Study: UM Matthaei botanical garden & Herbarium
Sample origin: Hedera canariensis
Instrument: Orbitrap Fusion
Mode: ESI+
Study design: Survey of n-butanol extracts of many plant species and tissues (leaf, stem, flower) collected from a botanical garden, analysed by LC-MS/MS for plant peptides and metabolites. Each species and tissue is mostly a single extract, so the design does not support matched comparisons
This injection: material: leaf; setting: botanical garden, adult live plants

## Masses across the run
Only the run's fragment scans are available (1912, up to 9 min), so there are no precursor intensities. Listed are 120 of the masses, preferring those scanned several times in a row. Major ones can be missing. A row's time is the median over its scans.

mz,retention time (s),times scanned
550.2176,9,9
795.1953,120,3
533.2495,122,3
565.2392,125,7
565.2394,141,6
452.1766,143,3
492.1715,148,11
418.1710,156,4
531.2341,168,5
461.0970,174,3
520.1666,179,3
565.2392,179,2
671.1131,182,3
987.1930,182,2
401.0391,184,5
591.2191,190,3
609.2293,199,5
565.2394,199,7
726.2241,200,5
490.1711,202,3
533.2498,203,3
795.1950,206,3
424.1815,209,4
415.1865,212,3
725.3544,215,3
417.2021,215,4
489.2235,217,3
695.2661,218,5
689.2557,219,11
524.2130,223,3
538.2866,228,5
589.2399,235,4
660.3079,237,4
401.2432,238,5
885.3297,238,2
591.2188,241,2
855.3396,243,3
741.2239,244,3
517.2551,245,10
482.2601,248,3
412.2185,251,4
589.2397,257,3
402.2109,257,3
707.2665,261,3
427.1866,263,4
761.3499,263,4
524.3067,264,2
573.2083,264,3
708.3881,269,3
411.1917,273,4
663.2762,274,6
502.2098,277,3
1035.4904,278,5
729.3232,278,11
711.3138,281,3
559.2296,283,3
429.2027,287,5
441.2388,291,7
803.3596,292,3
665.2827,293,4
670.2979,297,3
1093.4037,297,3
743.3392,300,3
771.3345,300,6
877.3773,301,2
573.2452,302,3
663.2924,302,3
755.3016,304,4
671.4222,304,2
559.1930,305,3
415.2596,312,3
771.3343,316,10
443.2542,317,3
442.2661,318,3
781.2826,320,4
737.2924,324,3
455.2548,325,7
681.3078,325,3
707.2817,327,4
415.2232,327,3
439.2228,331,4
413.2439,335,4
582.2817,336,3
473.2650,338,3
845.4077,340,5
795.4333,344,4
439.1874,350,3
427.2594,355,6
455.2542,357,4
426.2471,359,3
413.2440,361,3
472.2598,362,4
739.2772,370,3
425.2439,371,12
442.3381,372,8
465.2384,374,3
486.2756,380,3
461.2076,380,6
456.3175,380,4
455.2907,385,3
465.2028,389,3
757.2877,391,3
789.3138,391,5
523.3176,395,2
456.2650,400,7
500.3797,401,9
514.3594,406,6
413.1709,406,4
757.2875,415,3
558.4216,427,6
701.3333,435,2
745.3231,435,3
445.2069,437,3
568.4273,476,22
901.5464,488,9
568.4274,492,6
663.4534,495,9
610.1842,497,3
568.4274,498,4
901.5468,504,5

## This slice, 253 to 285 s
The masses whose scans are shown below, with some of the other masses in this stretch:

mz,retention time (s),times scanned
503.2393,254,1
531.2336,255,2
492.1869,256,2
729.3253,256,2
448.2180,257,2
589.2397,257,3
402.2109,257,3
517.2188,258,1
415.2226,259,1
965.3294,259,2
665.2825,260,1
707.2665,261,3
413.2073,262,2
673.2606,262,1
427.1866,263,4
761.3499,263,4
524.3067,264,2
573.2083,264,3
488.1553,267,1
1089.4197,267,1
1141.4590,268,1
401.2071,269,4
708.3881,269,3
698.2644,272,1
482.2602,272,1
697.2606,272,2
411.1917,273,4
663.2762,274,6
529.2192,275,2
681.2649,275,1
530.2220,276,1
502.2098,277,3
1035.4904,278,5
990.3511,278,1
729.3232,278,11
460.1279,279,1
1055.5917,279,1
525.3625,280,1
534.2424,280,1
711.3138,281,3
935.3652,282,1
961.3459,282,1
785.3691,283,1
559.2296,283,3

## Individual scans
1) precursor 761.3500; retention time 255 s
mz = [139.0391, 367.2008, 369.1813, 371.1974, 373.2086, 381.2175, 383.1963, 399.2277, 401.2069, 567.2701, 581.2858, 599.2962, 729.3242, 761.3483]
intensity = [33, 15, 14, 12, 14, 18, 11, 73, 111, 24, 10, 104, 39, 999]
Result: Neutral losses: CH4O to 729.3242, C6H10O5 to 599.2962. Small ions: 139.0391 C7H7O3+.

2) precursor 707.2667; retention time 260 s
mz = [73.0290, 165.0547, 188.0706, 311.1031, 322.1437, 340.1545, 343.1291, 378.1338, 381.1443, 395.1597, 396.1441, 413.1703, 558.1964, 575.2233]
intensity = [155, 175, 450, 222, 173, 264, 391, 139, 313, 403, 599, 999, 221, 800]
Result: Neutral losses: C5H8O4 to 575.2233. Formula candidates: C33H43N2O15+, score 0.54. Under C33H43N2O15+: fragment formulas: 575.2233 C28H35N2O11+, 558.1964 C28H32NO11+, 413.1703 C22H25N2O6+, 396.1441 C22H22NO6+, 395.1597 C22H23N2O5+, 381.1443 C21H21N2O5+, 378.1338 C22H20NO5+, 343.1291 C18H19N2O5+, 340.1545 C20H22NO4+, 322.1437 C20H20NO3+, 311.1031 C17H15N2O4+, 188.0706 C11H10NO2+, 165.0547 C9H9O3+, 73.0290 C3H5O2+.

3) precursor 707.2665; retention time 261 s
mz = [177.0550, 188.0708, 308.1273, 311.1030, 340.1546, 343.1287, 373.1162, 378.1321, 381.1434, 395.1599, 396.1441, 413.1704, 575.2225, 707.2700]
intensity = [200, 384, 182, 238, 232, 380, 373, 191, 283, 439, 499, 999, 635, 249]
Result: No confident match or formula.

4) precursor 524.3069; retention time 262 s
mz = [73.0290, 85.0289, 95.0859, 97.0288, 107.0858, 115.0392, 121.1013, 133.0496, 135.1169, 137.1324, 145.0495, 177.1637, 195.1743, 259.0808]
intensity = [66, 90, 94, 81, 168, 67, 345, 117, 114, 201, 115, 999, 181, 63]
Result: Likely formula C24H42O11 ([M+NH4]+, ion C24H46NO11+). Estimated probability 0.97. Likely class: Prenol lipids.
Peak assignments:
  73.0290: C3H5O2+
  85.0289: C4H5O2+
  95.0859: C7H11+
  97.0288: C5H5O2+
  107.0858: C8H11+
  115.0392: C5H7O3+
  121.1013: C9H13+
  133.0496: C5H9O4+
  135.1169: C10H15+
  137.1324: C10H17+
  145.0495: C6H9O4+
  177.1637: C13H21+
  195.1743: C13H23O+
  259.0808: C11H15O7+

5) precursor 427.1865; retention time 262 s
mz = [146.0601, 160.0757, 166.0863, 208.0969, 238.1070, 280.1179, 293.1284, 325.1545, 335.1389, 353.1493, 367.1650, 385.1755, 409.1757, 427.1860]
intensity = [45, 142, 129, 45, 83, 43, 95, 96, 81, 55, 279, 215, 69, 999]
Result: Composition C23H27N2O6+; not identified further. Estimated probability 1.00.
Peak assignments:
  146.0601: C9H8NO+
  160.0757: C10H10NO+
  166.0863: C9H12NO2+
  208.0969: C11H14NO3+
  238.1070: C12H16NO4+
  280.1179: C14H18NO5+
  293.1284: C18H17N2O2+
  325.1545: C19H21N2O3+
  335.1389: C20H19N2O3+ (C3H8O3 lost)
  353.1493: C20H21N2O4+ (C3H6O2 lost)
  367.1650: C21H23N2O4+ (C2H4O2 lost)
  385.1755: C21H25N2O5+ (C2H2O lost)
  409.1757: C23H25N2O5+ (H2O lost)
  427.1860: precursor

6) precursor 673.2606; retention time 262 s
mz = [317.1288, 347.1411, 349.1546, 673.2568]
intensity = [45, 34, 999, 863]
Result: Neutral losses: C12H20O10 to 349.1546. Formula candidates: C24H51O17P2+, score 0.13.

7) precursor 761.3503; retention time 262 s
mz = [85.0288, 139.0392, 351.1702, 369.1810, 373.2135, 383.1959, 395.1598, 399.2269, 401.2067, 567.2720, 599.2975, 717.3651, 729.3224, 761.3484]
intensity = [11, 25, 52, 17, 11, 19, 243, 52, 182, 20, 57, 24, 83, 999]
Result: Neutral losses: C6H10O5 to 599.2975. Small ions: 139.0392 C7H7O3+.

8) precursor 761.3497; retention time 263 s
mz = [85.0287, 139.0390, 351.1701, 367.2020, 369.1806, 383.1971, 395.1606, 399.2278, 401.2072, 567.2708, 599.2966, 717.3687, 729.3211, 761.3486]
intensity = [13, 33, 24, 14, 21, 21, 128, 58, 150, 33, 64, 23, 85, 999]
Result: Neutral losses: C6H10O5 to 599.2966. Small ions: 139.0390 C7H7O3+, 85.0287 C4H5O2+.

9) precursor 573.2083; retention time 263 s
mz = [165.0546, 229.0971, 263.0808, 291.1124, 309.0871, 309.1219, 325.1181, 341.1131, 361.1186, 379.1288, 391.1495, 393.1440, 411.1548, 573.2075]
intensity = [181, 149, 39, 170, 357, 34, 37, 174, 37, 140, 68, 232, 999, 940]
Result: Tentatively C=CC1C(OC2OC(CO)C(O)C(O)C2O)OC=C(C(=O)OC)C1CC1=NC(C(=O)O)Cc2c1[nH]c1ccccc21 or a related isomer (C28H32N2O11, [M+H]+). Estimated probability 0.52.
Peak assignments:
  165.0546: C9H9O3+
  229.0971: C13H13N2O2+
  291.1124: C18H15N2O2+
  309.0871: C17H13N2O4+
  341.1131: C18H17N2O5+
  379.1288: C21H19N2O5+
  391.1495: C19H23N2O7+
  393.1440: C22H21N2O5+
  411.1548: C22H23N2O6+
  573.2075: precursor

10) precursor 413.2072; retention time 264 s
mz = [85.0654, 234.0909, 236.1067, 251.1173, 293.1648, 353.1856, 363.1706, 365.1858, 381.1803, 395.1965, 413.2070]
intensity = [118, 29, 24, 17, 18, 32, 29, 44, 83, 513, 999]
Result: Likely formula C23H28N2O5 ([M+H]+, ion C23H29N2O5+). Estimated probability 0.95.
Peak assignments:
  85.0654: C5H9O+
  234.0909: C16H12NO+
  236.1067: C16H14NO+
  353.1856: C21H25N2O3+ (C2H4O2 lost)
  363.1706: C22H23N2O3+
  365.1858: C22H25N2O3+ (CH4O2 lost)
  381.1803: C22H25N2O4+ (CH4O lost)
  395.1965: C23H27N2O4+ (H2O lost)
  413.2070: precursor

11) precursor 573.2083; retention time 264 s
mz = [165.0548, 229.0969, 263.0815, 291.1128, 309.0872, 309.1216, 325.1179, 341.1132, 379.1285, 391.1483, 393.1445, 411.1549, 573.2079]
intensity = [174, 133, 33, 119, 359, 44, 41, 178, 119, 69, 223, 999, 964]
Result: Tentatively C=CC1C(OC2OC(CO)C(O)C(O)C2O)OC=C(C(=O)OC)C1CC1=NC(C(=O)O)Cc2c1[nH]c1ccccc21 or a related isomer (C28H32N2O11, [M+H]+). Estimated probability 0.52.
Peak assignments:
  165.0548: C9H9O3+
  229.0969: C13H13N2O2+
  291.1128: C18H15N2O2+
  309.0872: C17H13N2O4+
  325.1179: C18H17N2O4+
  341.1132: C18H17N2O5+
  379.1285: C21H19N2O5+
  393.1445: C22H21N2O5+
  411.1549: C22H23N2O6+
  573.2079: precursor

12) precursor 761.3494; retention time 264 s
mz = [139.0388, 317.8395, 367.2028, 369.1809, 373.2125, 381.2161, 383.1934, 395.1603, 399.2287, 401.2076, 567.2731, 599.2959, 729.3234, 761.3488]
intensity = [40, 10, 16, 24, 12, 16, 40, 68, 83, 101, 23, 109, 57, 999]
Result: Neutral losses: CH4O to 729.3234, C6H10O5 to 599.2959. Small ions: 139.0388 C7H7O3+.

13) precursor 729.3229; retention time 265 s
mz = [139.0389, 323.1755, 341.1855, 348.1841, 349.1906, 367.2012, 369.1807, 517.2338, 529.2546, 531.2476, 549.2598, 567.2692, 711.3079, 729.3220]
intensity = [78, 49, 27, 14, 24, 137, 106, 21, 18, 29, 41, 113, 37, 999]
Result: Likely formula C37H48N2O13 ([M+H]+, ion C37H49N2O13+). Estimated probability 0.73.
Peak assignments:
  139.0389: C7H7O3+
  323.1755: C20H23N2O2+
  341.1855: C20H25N2O3+
  348.1841: C22H24N2O2+•
  349.1906: C22H25N2O2+
  367.2012: C22H27N2O3+
  369.1807: C21H25N2O4+
  517.2338: C30H33N2O6+
  529.2546: C28H37N2O8+
  531.2476: C28H37NO9+•
  549.2598: C31H37N2O7+
  567.2692: C31H39N2O8+
  729.3220: precursor

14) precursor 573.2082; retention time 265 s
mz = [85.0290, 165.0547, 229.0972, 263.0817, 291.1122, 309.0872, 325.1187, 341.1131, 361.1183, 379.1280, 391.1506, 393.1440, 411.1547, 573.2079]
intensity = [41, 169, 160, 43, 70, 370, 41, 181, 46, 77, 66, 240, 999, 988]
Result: Tentatively C=CC1C(OC2OC(CO)C(O)C(O)C2O)OC=C(C(=O)OC)C1CC1=NC(C(=O)O)Cc2c1[nH]c1ccccc21 or a related isomer (C28H32N2O11, [M+H]+). Estimated probability 0.52.
Peak assignments:
  85.0290: C4H5O2+
  165.0547: C9H9O3+
  229.0972: C13H13N2O2+
  263.0817: C16H11N2O2+
  291.1122: C18H15N2O2+
  309.0872: C17H13N2O4+
  325.1187: C18H17N2O4+
  341.1131: C18H17N2O5+
  361.1183: C21H17N2O4+
  391.1506: C19H23N2O7+
  393.1440: C22H21N2O5+
  411.1547: C22H23N2O6+
  573.2079: precursor

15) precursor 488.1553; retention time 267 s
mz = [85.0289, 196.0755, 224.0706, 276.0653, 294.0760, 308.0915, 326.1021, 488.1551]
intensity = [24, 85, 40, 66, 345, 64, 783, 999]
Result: Composition C24H26NO10+; not identified further. Estimated probability 0.92.
Peak assignments:
  196.0755: C13H10NO+
  224.0706: C14H10NO2+
  276.0653: C17H10NO3+
  294.0760: C17H12NO4+
  308.0915: C18H14NO4+
  326.1021: C18H16NO5+
  488.1551: precursor

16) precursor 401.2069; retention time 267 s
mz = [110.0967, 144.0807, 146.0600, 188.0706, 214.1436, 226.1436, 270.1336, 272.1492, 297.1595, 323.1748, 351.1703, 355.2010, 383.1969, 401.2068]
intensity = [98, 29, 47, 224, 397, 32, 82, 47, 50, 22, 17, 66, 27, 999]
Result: Composition C22H29N2O5+; not identified further. Estimated probability 1.00. Likely class: Corynanthean-type alkaloids.
Peak assignments:
  110.0967: C7H12N+
  144.0807: C10H10N+
  146.0600: C9H8NO+
  188.0706: C11H10NO2+
  214.1436: C11H20NO3+
  226.1436: C12H20NO3+
  270.1336: C13H20NO5+
  272.1492: C13H22NO5+
  297.1595: C18H21N2O2+
  323.1748: C20H23N2O2+ (C2H6O3 lost)
  351.1703: C21H23N2O3+
  355.2010: C21H27N2O3+ (CH2O2 lost)
  383.1969: C22H27N2O4+ (H2O lost)
  401.2068: precursor

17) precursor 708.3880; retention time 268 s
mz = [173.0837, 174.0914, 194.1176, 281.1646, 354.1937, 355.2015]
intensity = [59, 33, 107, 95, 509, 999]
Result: No confident match or formula.

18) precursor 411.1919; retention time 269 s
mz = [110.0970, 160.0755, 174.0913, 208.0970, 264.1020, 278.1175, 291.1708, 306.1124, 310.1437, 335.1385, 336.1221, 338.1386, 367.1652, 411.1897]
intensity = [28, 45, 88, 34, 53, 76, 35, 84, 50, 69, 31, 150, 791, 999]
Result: Likely formula C23H26N2O5 ([M+H]+, ion C23H27N2O5+). Estimated probability 0.81.
Peak assignments:
  160.0755: C10H10NO+
  174.0913: C11H12NO+
  208.0970: C11H14NO3+
  264.1020: C17H14NO2+
  278.1175: C18H16NO2+
  291.1708: C16H23N2O3+
  306.1124: C19H16NO3+
  310.1437: C19H20NO3+
  335.1385: C20H19N2O3+ (C3H8O2 lost)
  338.1386: C20H20NO4+ (C3H7NO lost)
  367.1652: C21H23N2O4+ (C2H4O lost)
  411.1897: precursor
Structure candidates for C23H26N2O5 [M+H]+, most likely first:
  15% COC(=O)C12CC3CC4C(C)OCN(CCc5c1n(c1cc(OC)ccc51)C3=O)C42
  85% none of these

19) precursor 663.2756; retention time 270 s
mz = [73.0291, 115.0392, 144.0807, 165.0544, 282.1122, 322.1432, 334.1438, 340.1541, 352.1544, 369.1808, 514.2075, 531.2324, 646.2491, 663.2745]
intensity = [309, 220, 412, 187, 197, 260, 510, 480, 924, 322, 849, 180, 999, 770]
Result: Likely formula C32H42N2O13 ([M+H]+, ion C32H43N2O13+). Estimated probability 0.98.
Peak assignments:
  73.0291: C3H5O2+
  115.0392: C5H7O3+
  144.0807: C10H10N+
  165.0544: C9H9O3+
  282.1122: C17H16NO3+
  322.1432: C20H20NO3+
  334.1438: C21H20NO3+
  340.1541: C20H22NO4+
  352.1544: C21H22NO4+
  369.1808: C21H25N2O4+
  514.2075: C27H32NO9+
  531.2324: C24H37NO12+•
  646.2491: C32H40NO13+ (NH3 lost)
  663.2745: precursor

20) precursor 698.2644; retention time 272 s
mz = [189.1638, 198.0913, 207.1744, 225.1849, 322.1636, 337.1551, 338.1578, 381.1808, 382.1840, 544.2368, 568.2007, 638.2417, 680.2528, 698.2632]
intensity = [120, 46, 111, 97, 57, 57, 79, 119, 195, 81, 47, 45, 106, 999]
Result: Neutral losses: H2O to 680.2528.

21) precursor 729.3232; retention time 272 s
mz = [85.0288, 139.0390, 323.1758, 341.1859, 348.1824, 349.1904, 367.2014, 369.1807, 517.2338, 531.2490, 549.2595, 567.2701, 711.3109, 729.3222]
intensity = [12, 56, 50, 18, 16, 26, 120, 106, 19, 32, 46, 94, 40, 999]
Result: Likely formula C37H48N2O13 ([M+H]+, ion C37H49N2O13+). Estimated probability 0.73.
Peak assignments:
  85.0288: C4H5O2+
  139.0390: C7H7O3+
  323.1758: C20H23N2O2+
  341.1859: C20H25N2O3+
  349.1904: C22H25N2O2+
  367.2014: C22H27N2O3+
  369.1807: C21H25N2O4+
  517.2338: C30H33N2O6+
  531.2490: C31H35N2O6+
  549.2595: C31H37N2O7+
  567.2701: C31H39N2O8+
  729.3222: precursor

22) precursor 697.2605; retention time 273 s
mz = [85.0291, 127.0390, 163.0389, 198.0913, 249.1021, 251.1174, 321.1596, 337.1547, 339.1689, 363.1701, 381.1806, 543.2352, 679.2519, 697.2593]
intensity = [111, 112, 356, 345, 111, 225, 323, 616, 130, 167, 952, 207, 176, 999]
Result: Ion formula probably C35H41N2O13+. Estimated probability 0.63.
Peak assignments:
  85.0291: C4H5O2+
  127.0390: C6H7O3+
  163.0389: C9H7O3+
  198.0913: C13H12NO+
  249.1021: C16H13N2O+
  251.1174: C16H15N2O+
  321.1596: C20H21N2O2+
  337.1547: C20H21N2O3+
  339.1689: C17H25NO6+•
  363.1701: C22H23N2O3+
  381.1806: C22H25N2O4+
  543.2352: C28H35N2O9+
  679.2519: C35H39N2O12+ (H2O lost)
  697.2593: precursor

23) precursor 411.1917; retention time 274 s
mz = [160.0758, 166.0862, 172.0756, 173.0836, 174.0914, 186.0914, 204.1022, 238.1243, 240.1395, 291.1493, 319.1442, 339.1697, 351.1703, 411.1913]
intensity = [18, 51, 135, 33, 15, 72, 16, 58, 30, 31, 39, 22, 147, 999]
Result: Likely formula C23H26N2O5 ([M+H]+, ion C23H27N2O5+). Estimated probability 0.94.
Peak assignments:
  160.0758: C10H10NO+
  166.0862: C9H12NO2+
  172.0756: C11H10NO+
  173.0836: C11H11NO+•
  174.0914: C11H12NO+
  186.0914: C12H12NO+
  204.1022: C12H14NO2+
  240.1395: C16H18NO+
  291.1493: C19H19N2O+
  319.1442: C20H19N2O2+ (C3H8O3 lost)
  339.1697: C20H23N2O3+ (C3H4O2 lost)
  351.1703: C21H23N2O3+ (C2H4O2 lost)
  411.1913: precursor

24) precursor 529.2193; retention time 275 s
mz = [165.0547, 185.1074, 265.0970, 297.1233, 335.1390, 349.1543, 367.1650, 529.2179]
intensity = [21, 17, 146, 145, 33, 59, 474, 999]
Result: Tentatively 3,4-dehydro-strictosidine, C=CC1C(OC2OC(CO)C(O)C(O)C2O)OC=C(C(=O)OC)C1CC1=NCCc2c1[nH]c1ccccc21 or a related isomer (C27H32N2O9, [M+H]+). Estimated probability 0.52.
Peak assignments:
  165.0547: C9H9O3+
  265.0970: C16H13N2O2+
  297.1233: C17H17N2O3+
  335.1390: C20H19N2O3+
  349.1543: C21H21N2O3+
  367.1650: C21H23N2O4+
  529.2179: precursor
Structure candidates for C27H32N2O9 [M+H]+, most likely first:
  40% 3,4-dehydro-strictosidine, C=CC1C(OC2OC(CO)C(O)C(O)C2O)OC=C(C(=O)OC)C1CC1=NCCc2c1[nH]c1ccccc21
  3% C=CC1C(O)OC=C(C(=O)OC)C1CC1=NCCc2c1n(C1OC(CO)C(O)C(O)C1O)c1ccccc21 (in silico)
  57% none of these

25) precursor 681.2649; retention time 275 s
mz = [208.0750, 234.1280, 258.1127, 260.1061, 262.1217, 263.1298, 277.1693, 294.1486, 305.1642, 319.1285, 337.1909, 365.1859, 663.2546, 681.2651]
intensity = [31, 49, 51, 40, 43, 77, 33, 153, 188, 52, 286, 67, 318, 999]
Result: Neutral losses: H2O to 663.2546.

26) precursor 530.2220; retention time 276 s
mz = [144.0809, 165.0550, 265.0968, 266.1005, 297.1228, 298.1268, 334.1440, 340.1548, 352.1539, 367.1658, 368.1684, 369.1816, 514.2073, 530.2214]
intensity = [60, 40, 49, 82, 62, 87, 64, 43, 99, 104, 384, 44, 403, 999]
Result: Composition C27H33N2O9+; not identified further. The selected precursor is its M+1 isotope peak.

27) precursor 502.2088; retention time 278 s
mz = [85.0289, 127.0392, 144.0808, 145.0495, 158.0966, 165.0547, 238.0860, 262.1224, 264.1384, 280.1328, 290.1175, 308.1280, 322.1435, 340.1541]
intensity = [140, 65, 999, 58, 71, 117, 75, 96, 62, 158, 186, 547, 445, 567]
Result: Small ions: 158.0966 C11H12N+, 145.0495 C6H9O4+, 144.0808 C10H10N+, 127.0392 C6H7O3+, 85.0289 C4H5O2+. Formula candidates: C26H32NO9+, score 0.15.

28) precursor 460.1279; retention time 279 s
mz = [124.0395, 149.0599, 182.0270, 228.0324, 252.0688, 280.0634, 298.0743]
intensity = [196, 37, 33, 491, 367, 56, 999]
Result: Likely formula C19H25NO10S ([M+H]+, ion C19H26NO10S+). Estimated probability 0.99. Likely class: Carboxylic acids and derivatives.
Peak assignments:
  124.0395: C6H6NO2+
  228.0324: C9H10NO4S+
  252.0688: C12H14NO3S+
  280.0634: C13H14NO4S+
  298.0743: C13H16NO5S+
Structure candidates for C19H25NO10S [M+H]+, most likely first:
  22% C=CC1C(OC2OC(CO)C(O)C(O)C2O)OC=C2C(=O)N3C(CC21)SCC3C(=O)O (in silico)
  78% none of these

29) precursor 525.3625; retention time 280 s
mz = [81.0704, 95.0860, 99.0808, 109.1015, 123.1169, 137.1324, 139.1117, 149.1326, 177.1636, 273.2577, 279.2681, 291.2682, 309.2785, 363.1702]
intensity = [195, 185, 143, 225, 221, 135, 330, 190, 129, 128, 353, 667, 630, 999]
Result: Ion formula probably C26H53O10+. This scan alone may not settle the call. Estimated probability 0.57.
Peak assignments:
  81.0704: C6H9+
  95.0860: C7H11+
  99.0808: C6H11O+
  109.1015: C8H13+
  123.1169: C9H15+
  137.1324: C10H17+
  139.1117: C9H15O+
  149.1326: C11H17+
  177.1636: C13H21+
  273.2577: C20H33+
  279.2681: C19H35O+

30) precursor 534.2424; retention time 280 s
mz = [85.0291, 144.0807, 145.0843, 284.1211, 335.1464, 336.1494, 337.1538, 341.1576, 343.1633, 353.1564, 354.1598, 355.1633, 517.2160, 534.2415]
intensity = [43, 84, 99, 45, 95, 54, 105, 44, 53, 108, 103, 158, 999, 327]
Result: Precursor ion composition C20H37N7O8P+; no structure assigned.
Peak assignments:
  85.0291: C4H5O2+
  144.0807: C10H10N+
  335.1464: C14H19N6O4+
  341.1576: C13H21N6O5+
  343.1633: C12H28N2O7P+
  353.1564: C14H21N6O5+
  355.1633: C13H28N2O7P+
  517.2160: C20H34N6O8P+ (NH3 lost)
  534.2415: precursor

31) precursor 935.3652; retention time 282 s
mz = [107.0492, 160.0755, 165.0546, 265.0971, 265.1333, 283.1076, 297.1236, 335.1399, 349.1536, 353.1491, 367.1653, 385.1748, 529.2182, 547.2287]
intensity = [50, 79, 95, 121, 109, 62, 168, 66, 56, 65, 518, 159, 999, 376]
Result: Small ions: 160.0755 C10H10NO+, 107.0492 C7H7O+.

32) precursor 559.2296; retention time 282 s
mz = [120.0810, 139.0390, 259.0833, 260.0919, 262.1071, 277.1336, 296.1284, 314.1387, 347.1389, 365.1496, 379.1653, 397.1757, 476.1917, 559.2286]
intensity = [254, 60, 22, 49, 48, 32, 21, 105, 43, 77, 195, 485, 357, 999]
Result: Likely formula C28H34N2O10 ([M+H]+, ion C28H35N2O10+). Estimated probability 0.94.
Peak assignments:
  120.0810: C8H10N+
  139.0390: C7H7O3+
  260.0919: C14H14NO4+
  262.1071: C14H16NO4+
  277.1336: C18H17N2O+
  296.1284: C18H18NO3+
  314.1387: C18H20NO4+
  347.1389: C21H19N2O3+
  365.1496: C21H21N2O4+
  379.1653: C22H23N2O4+
  397.1757: C22H25N2O5+
  476.1917: C24H30NO9+ (C4H5NO lost)
  559.2286: precursor

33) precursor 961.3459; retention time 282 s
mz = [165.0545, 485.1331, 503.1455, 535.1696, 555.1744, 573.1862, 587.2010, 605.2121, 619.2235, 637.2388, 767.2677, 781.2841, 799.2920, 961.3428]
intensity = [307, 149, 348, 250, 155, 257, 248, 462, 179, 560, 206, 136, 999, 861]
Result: Neutral losses: C6H10O5 to 799.2920, C6H12O6 to 781.2841, C12H20O10 to 637.2388.

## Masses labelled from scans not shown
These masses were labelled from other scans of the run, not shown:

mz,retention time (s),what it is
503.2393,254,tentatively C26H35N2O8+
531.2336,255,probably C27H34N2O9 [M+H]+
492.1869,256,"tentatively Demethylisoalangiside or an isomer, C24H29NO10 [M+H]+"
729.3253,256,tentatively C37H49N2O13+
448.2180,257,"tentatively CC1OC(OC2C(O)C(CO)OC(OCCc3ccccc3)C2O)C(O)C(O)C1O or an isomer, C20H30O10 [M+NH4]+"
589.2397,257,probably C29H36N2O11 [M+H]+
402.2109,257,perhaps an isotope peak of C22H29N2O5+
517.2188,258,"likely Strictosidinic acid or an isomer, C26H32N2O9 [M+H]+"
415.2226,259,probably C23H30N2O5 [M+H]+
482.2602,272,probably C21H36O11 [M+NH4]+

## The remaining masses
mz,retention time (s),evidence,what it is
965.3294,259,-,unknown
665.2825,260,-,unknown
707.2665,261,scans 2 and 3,unknown
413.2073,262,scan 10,probably C23H28N2O5 [M+H]+
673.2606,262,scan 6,unknown
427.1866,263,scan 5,C23H27N2O6+
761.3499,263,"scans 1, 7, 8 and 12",unknown
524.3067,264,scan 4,probably C24H42O11 [M+NH4]+
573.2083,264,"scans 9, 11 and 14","tentatively C=CC1C(OC2OC(CO)C(O)C(O)C2O)OC=C(C(=O)OC)C1CC1=NC(C(=O)O)Cc2c1[nH]c1ccccc21 or an isomer, C28H32N2O11 [M+H]+"
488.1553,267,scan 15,C24H26NO10+
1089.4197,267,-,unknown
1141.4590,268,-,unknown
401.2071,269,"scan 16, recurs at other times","C22H29N2O5+ (perhaps background, or a peak's tail)"
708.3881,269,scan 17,unknown
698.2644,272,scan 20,unknown
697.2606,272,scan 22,tentatively C35H41N2O13+
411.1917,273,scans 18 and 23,probably C23H26N2O5 [M+H]+
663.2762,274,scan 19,probably C32H42N2O13 [M+H]+
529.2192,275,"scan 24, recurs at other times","tentatively 3,4-dehydro-strictosidine or an isomer, C27H32N2O9 [M+H]+ (perhaps background, or a peak's tail)"
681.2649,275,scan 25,unknown
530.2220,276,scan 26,perhaps an isotope peak of C27H33N2O9+
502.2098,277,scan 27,unknown
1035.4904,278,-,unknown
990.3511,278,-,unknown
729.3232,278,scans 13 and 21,probably C37H48N2O13 [M+H]+
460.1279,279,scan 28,probably C19H25NO10S [M+H]+
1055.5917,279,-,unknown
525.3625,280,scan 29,tentatively C26H53O10+
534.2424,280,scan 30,C20H37N7O8P+
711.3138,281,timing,probably [M+H-H2O]+ of the molecule that gives 729.3232 (C37H48N2O13)
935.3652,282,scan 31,unknown
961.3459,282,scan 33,unknown
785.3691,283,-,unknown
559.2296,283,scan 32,probably C28H34N2O10 [M+H]+

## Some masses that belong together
- At 278 s, 2 masses probably come from one molecule, C37H48N2O13: 729.3232 [M+H]+ and 711.3138 [M+H-H2O]+.